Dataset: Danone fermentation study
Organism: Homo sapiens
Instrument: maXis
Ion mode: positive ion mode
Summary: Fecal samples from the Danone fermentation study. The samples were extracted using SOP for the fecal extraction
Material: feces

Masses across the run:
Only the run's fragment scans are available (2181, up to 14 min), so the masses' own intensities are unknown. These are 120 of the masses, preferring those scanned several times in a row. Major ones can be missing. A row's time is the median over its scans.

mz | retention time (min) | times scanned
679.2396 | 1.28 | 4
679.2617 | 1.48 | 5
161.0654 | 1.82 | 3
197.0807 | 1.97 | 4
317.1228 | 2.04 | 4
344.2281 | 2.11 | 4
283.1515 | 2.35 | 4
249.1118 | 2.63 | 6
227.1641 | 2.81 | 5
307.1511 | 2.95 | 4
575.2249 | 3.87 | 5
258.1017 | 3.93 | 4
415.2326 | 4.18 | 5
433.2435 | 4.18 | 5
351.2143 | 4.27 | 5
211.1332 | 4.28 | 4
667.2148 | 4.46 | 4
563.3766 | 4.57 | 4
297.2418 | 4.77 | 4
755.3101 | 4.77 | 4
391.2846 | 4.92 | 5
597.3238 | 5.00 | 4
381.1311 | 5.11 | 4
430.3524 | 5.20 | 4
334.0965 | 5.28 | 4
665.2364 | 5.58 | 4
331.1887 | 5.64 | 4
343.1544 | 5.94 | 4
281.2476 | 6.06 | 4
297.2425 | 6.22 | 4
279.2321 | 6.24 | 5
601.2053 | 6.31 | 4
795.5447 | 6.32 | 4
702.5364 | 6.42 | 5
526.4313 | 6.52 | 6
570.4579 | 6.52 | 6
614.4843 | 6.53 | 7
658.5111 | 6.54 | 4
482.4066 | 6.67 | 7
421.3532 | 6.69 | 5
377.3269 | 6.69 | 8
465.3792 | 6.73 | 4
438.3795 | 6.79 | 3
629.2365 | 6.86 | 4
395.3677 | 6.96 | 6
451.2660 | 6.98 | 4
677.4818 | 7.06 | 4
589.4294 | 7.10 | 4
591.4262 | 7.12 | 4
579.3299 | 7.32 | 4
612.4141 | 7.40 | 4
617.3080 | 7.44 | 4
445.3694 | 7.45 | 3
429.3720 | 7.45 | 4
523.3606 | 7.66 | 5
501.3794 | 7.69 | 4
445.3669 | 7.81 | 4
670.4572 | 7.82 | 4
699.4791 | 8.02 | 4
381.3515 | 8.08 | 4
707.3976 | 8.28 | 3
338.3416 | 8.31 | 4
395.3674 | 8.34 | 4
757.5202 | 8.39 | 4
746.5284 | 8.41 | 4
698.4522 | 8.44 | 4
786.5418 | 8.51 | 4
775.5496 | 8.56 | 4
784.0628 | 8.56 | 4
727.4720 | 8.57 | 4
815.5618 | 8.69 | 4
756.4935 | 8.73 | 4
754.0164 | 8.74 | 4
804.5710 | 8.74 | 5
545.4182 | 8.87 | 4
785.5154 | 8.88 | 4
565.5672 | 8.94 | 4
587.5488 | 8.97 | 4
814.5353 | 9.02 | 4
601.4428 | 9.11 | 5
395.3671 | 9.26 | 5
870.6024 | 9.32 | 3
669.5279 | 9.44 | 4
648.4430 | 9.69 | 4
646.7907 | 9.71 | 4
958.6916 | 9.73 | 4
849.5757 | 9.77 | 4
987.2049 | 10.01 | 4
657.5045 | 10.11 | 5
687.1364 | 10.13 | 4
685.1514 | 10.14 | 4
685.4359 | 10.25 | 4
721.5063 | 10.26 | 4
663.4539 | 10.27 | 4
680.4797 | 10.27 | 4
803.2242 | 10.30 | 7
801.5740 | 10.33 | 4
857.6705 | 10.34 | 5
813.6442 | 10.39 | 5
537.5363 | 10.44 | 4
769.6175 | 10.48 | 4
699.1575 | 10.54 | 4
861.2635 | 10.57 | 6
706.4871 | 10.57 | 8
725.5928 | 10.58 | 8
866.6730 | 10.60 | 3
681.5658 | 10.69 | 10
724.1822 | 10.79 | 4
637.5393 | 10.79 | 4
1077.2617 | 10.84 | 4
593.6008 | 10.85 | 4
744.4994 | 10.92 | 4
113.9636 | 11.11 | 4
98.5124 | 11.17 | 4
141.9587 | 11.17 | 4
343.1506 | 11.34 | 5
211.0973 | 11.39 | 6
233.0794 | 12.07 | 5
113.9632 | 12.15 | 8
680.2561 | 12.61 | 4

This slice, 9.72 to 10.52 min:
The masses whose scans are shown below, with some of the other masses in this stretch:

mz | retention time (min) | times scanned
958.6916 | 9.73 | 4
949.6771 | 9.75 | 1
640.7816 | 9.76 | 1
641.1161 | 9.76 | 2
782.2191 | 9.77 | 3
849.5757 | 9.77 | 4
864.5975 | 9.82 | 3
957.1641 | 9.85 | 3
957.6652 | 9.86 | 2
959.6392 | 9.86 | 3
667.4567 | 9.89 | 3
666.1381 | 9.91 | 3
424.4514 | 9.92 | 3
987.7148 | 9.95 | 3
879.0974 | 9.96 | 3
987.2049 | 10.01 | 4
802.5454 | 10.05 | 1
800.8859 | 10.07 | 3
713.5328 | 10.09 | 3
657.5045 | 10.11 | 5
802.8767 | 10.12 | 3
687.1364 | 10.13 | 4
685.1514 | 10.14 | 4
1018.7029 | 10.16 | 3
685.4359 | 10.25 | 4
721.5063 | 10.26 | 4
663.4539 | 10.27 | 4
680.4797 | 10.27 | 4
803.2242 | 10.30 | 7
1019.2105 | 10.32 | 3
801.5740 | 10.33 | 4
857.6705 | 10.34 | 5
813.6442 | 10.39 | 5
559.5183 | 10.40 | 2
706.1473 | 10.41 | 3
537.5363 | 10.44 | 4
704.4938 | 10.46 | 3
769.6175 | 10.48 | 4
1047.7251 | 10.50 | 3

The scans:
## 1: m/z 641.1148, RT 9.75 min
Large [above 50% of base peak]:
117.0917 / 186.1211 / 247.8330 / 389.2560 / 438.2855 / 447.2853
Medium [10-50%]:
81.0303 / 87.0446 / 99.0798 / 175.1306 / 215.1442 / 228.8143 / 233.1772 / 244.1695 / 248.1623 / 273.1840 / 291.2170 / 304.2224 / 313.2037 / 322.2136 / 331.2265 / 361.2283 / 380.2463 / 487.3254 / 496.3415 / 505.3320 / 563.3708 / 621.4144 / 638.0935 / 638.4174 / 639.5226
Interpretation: Ion formula probably C30H25O16+. A better scan would help confirm this. Much of the strong signal is not assigned to this ion.

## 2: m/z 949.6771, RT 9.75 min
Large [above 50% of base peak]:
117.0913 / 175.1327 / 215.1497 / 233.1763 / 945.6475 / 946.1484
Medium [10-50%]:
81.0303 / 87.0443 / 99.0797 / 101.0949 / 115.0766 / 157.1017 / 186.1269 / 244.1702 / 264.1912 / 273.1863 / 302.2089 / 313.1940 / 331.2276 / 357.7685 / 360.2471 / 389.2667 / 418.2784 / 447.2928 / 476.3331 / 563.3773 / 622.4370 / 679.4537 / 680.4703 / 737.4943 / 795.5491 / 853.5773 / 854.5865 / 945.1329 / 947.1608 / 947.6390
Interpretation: Fragments with one fitting formula: 157.1017 C12H13+, 117.0913 C6H13O2+, 87.0443 C4H7O2+.

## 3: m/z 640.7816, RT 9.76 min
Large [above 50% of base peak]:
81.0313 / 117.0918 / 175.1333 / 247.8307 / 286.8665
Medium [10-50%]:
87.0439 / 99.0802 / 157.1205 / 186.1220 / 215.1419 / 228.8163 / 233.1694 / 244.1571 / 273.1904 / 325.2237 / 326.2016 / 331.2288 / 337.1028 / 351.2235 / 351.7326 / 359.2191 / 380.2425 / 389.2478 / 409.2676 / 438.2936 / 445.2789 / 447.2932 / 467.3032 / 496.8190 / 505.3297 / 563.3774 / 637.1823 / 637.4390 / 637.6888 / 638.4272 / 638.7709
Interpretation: Fragments with one fitting formula: 117.0918 C6H13O2+, 87.0439 C4H7O2+.

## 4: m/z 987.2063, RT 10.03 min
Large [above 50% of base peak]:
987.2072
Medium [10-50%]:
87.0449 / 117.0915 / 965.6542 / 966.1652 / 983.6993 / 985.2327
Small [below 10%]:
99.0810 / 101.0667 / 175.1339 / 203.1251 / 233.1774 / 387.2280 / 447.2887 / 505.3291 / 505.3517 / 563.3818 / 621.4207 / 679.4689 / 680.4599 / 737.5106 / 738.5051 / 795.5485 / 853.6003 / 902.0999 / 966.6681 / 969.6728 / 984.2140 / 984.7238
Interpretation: Fragments with one fitting formula: 117.0915 C6H13O2+, 99.0810 C6H11O+, 87.0449 C4H7O2+.

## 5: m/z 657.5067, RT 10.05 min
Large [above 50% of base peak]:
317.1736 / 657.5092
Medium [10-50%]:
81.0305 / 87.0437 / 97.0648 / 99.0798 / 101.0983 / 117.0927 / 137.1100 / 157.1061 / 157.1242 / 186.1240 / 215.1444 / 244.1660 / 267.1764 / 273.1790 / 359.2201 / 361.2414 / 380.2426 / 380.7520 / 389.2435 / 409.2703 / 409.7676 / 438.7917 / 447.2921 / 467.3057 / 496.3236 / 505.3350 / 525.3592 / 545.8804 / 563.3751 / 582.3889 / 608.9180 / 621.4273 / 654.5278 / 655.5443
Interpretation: Fragments with one fitting formula: 97.0648 C6H9O+, 87.0437 C4H7O2+.

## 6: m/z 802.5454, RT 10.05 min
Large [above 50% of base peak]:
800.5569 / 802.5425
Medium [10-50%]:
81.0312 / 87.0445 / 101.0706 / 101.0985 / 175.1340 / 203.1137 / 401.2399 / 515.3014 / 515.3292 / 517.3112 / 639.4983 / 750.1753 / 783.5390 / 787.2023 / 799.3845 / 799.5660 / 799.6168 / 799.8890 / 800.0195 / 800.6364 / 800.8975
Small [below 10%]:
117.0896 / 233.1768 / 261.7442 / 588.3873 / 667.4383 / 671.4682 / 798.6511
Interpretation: Fragments with one fitting formula: 101.0706 C4H9N2O+, 87.0445 C4H7O2+.

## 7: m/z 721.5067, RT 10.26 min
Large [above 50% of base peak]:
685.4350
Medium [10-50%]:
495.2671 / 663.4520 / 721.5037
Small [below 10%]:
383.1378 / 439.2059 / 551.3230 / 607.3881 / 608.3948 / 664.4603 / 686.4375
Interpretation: Ion formula probably C44H70N2O4P+. This ion alone may not settle the call. Much of the strong signal is not assigned to this ion.

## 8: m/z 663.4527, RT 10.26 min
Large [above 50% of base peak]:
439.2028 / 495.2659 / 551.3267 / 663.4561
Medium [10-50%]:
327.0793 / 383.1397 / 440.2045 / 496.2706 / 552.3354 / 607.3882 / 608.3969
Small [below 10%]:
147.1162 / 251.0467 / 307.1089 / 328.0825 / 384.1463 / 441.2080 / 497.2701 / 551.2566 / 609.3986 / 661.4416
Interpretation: Neutral formula C42H63O4P ([M+H]+); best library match Tris(2,4-di-tert-butylphenyl)phosphate, SMILES CC(C)(C)c1ccc(OP(=O)(Oc2ccc(C(C)(C)C)cc2C(C)(C)C)Oc2ccc(C(C)(C)C)cc2C(C)(C)C)c(C(C)(C)C)c1.
Annotated peaks:
- 663.4561 C42H64O4P+ precursor
- 608.3969 C38H57O4P+•
- 607.3882 C38H56O4P+ (C4H8 lost)
- 552.3354 C34H49O4P+•
- 551.3267 C34H48O4P+ (C8H16 lost)
- 495.2659 C30H40O4P+ (C12H24 lost)
- 439.2028 C26H32O4P+
- 384.1463 C22H25O4P+•
- 383.1397 C22H24O4P+

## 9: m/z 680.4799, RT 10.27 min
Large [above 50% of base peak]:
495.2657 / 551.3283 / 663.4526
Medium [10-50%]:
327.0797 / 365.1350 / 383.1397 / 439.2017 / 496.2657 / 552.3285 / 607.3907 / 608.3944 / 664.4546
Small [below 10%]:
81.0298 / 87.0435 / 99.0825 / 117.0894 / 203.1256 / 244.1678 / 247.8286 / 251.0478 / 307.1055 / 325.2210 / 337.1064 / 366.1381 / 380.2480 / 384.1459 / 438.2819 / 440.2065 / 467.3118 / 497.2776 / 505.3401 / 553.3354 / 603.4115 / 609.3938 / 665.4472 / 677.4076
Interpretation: Comes out with scan 8, and together they fit one molecule, C42H63O4P, as [M+H]+ there and [M+NH4]+ here. Likely Tris(2,4-di-tert-butylphenyl)phosphate, CC(C)(C)c1ccc(OP(=O)(Oc2ccc(C(C)(C)C)cc2C(C)(C)C)Oc2ccc(C(C)(C)C)cc2C(C)(C)C)c(C(C)(C)C)c1 (C42H63O4P, [M+NH4]+). Likely class: Organic phosphoric acids and derivatives.
Annotated peaks:
- 663.4526 C42H64O4P+ (NH3 lost)
- 607.3907 C38H56O4P+ (C4H11N lost)
- 551.3283 C34H48O4P+ (C8H19N lost)
- 495.2657 C30H40O4P+ (C12H27N lost)
- 439.2017 C26H32O4P+
- 383.1397 C22H24O4P+
Possible structures for C42H63O4P [M+NH4]+ (probability):
- 0.76 Tris(2,4-di-tert-butylphenyl)phosphate, CC(C)(C)c1ccc(OP(=O)(Oc2ccc(C(C)(C)C)cc2C(C)(C)C)Oc2ccc(C(C)(C)C)cc2C(C)(C)C)c(C(C)(C)C)c1
- 0.24 something else

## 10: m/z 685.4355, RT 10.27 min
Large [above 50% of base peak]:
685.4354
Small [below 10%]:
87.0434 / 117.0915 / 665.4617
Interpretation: Comes out with scan 8, and the two masses fit one molecule, C42H63O4P, as [M+H]+ there and [M+Na]+ here. The ion is then C42H63NaO4P+.

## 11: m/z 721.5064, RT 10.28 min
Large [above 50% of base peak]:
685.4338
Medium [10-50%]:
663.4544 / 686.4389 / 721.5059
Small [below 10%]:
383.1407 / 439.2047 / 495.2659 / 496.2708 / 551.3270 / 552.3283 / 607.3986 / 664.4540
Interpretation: Ion formula probably C44H70N2O4P+. This ion alone may not settle the call. Much of the strong signal is not assigned to this ion.

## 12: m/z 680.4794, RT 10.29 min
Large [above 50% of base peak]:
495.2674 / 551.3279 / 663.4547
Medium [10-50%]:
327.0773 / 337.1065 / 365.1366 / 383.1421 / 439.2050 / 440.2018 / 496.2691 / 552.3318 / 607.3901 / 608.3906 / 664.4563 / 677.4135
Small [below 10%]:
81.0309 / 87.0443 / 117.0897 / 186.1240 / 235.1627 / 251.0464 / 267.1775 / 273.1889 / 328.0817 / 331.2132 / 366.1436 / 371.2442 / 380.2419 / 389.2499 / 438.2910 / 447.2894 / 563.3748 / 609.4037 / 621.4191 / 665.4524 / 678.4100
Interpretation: Elutes with scan 8, and together they fit one molecule, C42H63O4P, as [M+H]+ there and [M+NH4]+ here. Likely Tris(2,4-di-tert-butylphenyl)phosphate, CC(C)(C)c1ccc(OP(=O)(Oc2ccc(C(C)(C)C)cc2C(C)(C)C)Oc2ccc(C(C)(C)C)cc2C(C)(C)C)c(C(C)(C)C)c1 (C42H63O4P, [M+NH4]+).
Annotated peaks:
- 665.4524 C41H64NO4P+•
- 663.4547 C42H64O4P+ (NH3 lost)
- 609.4037 C38H58O4P+ (C4H9N lost)
- 607.3901 C38H56O4P+ (C4H11N lost)
- 551.3279 C34H48O4P+ (C8H19N lost)
- 495.2674 C30H40O4P+ (C12H27N lost)
- 439.2050 C26H32O4P+
- 383.1421 C22H24O4P+
- 327.0773 C18H16O4P+
- 251.0464 C12H12O4P+
Possible structures for C42H63O4P [M+NH4]+ (probability):
- 0.78 Tris(2,4-di-tert-butylphenyl)phosphate, CC(C)(C)c1ccc(OP(=O)(Oc2ccc(C(C)(C)C)cc2C(C)(C)C)Oc2ccc(C(C)(C)C)cc2C(C)(C)C)c(C(C)(C)C)c1
- 0.22 something else

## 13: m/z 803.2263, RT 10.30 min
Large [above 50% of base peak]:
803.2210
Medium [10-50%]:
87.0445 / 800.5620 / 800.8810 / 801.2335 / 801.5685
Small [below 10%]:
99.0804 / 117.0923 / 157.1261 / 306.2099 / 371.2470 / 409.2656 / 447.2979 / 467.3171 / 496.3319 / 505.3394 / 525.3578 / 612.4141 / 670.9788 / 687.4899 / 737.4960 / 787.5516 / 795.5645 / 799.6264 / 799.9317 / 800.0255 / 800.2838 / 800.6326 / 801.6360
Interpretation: Fragments with one fitting formula: 99.0804 C6H11O+, 87.0445 C4H7O2+.

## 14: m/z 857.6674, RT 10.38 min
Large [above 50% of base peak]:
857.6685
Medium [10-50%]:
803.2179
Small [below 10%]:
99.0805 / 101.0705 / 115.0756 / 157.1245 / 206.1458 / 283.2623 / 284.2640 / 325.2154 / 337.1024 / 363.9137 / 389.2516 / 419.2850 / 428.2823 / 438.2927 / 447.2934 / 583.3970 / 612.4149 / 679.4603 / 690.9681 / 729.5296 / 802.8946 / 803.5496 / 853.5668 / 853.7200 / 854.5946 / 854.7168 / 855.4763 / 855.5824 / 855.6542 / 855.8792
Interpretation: Fragments with one fitting formula: 115.0756 C6H11O2+, 101.0705 C4H9N2O+, 99.0805 C6H11O+.

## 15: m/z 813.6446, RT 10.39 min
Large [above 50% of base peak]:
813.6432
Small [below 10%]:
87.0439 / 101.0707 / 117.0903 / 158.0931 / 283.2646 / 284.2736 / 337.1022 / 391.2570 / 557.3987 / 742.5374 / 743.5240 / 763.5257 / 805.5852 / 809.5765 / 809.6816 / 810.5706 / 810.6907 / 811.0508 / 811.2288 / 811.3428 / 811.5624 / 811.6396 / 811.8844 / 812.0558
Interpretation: Fragments with one fitting formula: 101.0707 C4H9N2O+, 87.0439 C4H7O2+.

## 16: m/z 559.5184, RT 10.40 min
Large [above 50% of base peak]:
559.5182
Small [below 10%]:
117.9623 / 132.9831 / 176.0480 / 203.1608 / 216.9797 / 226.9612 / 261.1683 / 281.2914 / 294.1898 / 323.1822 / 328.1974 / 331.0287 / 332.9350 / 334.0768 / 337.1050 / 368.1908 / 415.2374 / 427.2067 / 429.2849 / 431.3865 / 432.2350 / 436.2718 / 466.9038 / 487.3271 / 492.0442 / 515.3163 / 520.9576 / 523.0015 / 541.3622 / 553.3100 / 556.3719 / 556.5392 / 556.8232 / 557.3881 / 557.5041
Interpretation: Composition C34H68N2NaO2+; not identified further. This ion alone may not settle the call.

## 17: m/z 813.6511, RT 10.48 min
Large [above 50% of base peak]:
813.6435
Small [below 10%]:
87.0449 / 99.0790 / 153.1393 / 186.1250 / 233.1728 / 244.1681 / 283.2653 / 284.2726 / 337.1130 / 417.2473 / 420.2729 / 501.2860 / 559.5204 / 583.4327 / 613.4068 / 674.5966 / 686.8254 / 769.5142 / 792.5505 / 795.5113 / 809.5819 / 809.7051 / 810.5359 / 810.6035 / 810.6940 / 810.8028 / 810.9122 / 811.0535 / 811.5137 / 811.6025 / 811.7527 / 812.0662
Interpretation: Fragments with one fitting formula: 153.1393 C9H17N2+, 87.0449 C4H7O2+.

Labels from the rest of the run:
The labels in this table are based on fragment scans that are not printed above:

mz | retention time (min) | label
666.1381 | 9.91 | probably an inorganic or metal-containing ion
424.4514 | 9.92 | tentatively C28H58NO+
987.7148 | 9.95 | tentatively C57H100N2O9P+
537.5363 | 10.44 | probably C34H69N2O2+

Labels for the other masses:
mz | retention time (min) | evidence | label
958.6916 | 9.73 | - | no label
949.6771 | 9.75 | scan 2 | no label
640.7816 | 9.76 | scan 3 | no label
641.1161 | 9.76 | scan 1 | tentatively C30H25O16+ (the spectrum may be mixed)
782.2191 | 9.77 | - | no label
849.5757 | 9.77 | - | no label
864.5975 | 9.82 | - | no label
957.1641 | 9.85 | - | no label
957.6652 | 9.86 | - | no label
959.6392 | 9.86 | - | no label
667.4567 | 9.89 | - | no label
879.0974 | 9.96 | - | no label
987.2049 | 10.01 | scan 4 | no label
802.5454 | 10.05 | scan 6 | no label
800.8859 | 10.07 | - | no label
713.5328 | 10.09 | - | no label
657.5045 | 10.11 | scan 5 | no label
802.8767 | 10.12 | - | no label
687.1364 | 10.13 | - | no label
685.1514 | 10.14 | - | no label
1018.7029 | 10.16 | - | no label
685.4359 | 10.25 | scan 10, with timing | probably [M+Na]+ of the molecule that gives 663.4539 (putatively Tris(2,4-di-tert-butylphenyl)phosphate), usually a lab contaminant
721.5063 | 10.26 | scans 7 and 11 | tentatively C44H70N2O4P+ (the spectrum may be mixed)
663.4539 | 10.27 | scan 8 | putatively Tris(2,4-di-tert-butylphenyl)phosphate, C42H63O4P [M+H]+, usually a lab contaminant
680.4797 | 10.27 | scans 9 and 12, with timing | probably [M+NH4]+ of the molecule that gives 663.4539 (putatively Tris(2,4-di-tert-butylphenyl)phosphate), usually a lab contaminant
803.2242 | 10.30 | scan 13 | no label
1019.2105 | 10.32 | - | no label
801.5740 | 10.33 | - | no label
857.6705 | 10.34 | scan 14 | no label
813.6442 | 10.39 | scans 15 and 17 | no label
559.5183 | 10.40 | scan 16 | probably C34H68N2NaO2+
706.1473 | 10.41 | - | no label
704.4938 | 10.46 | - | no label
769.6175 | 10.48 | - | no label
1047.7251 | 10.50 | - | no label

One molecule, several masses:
- At 10.27 min, 3 masses probably come from one molecule, putatively Tris(2,4-di-tert-butylphenyl)phosphate (C42H63O4P), usually a lab contaminant: 663.4539 [M+H]+, 685.4359 [M+Na]+ and 680.4797 [M+NH4]+.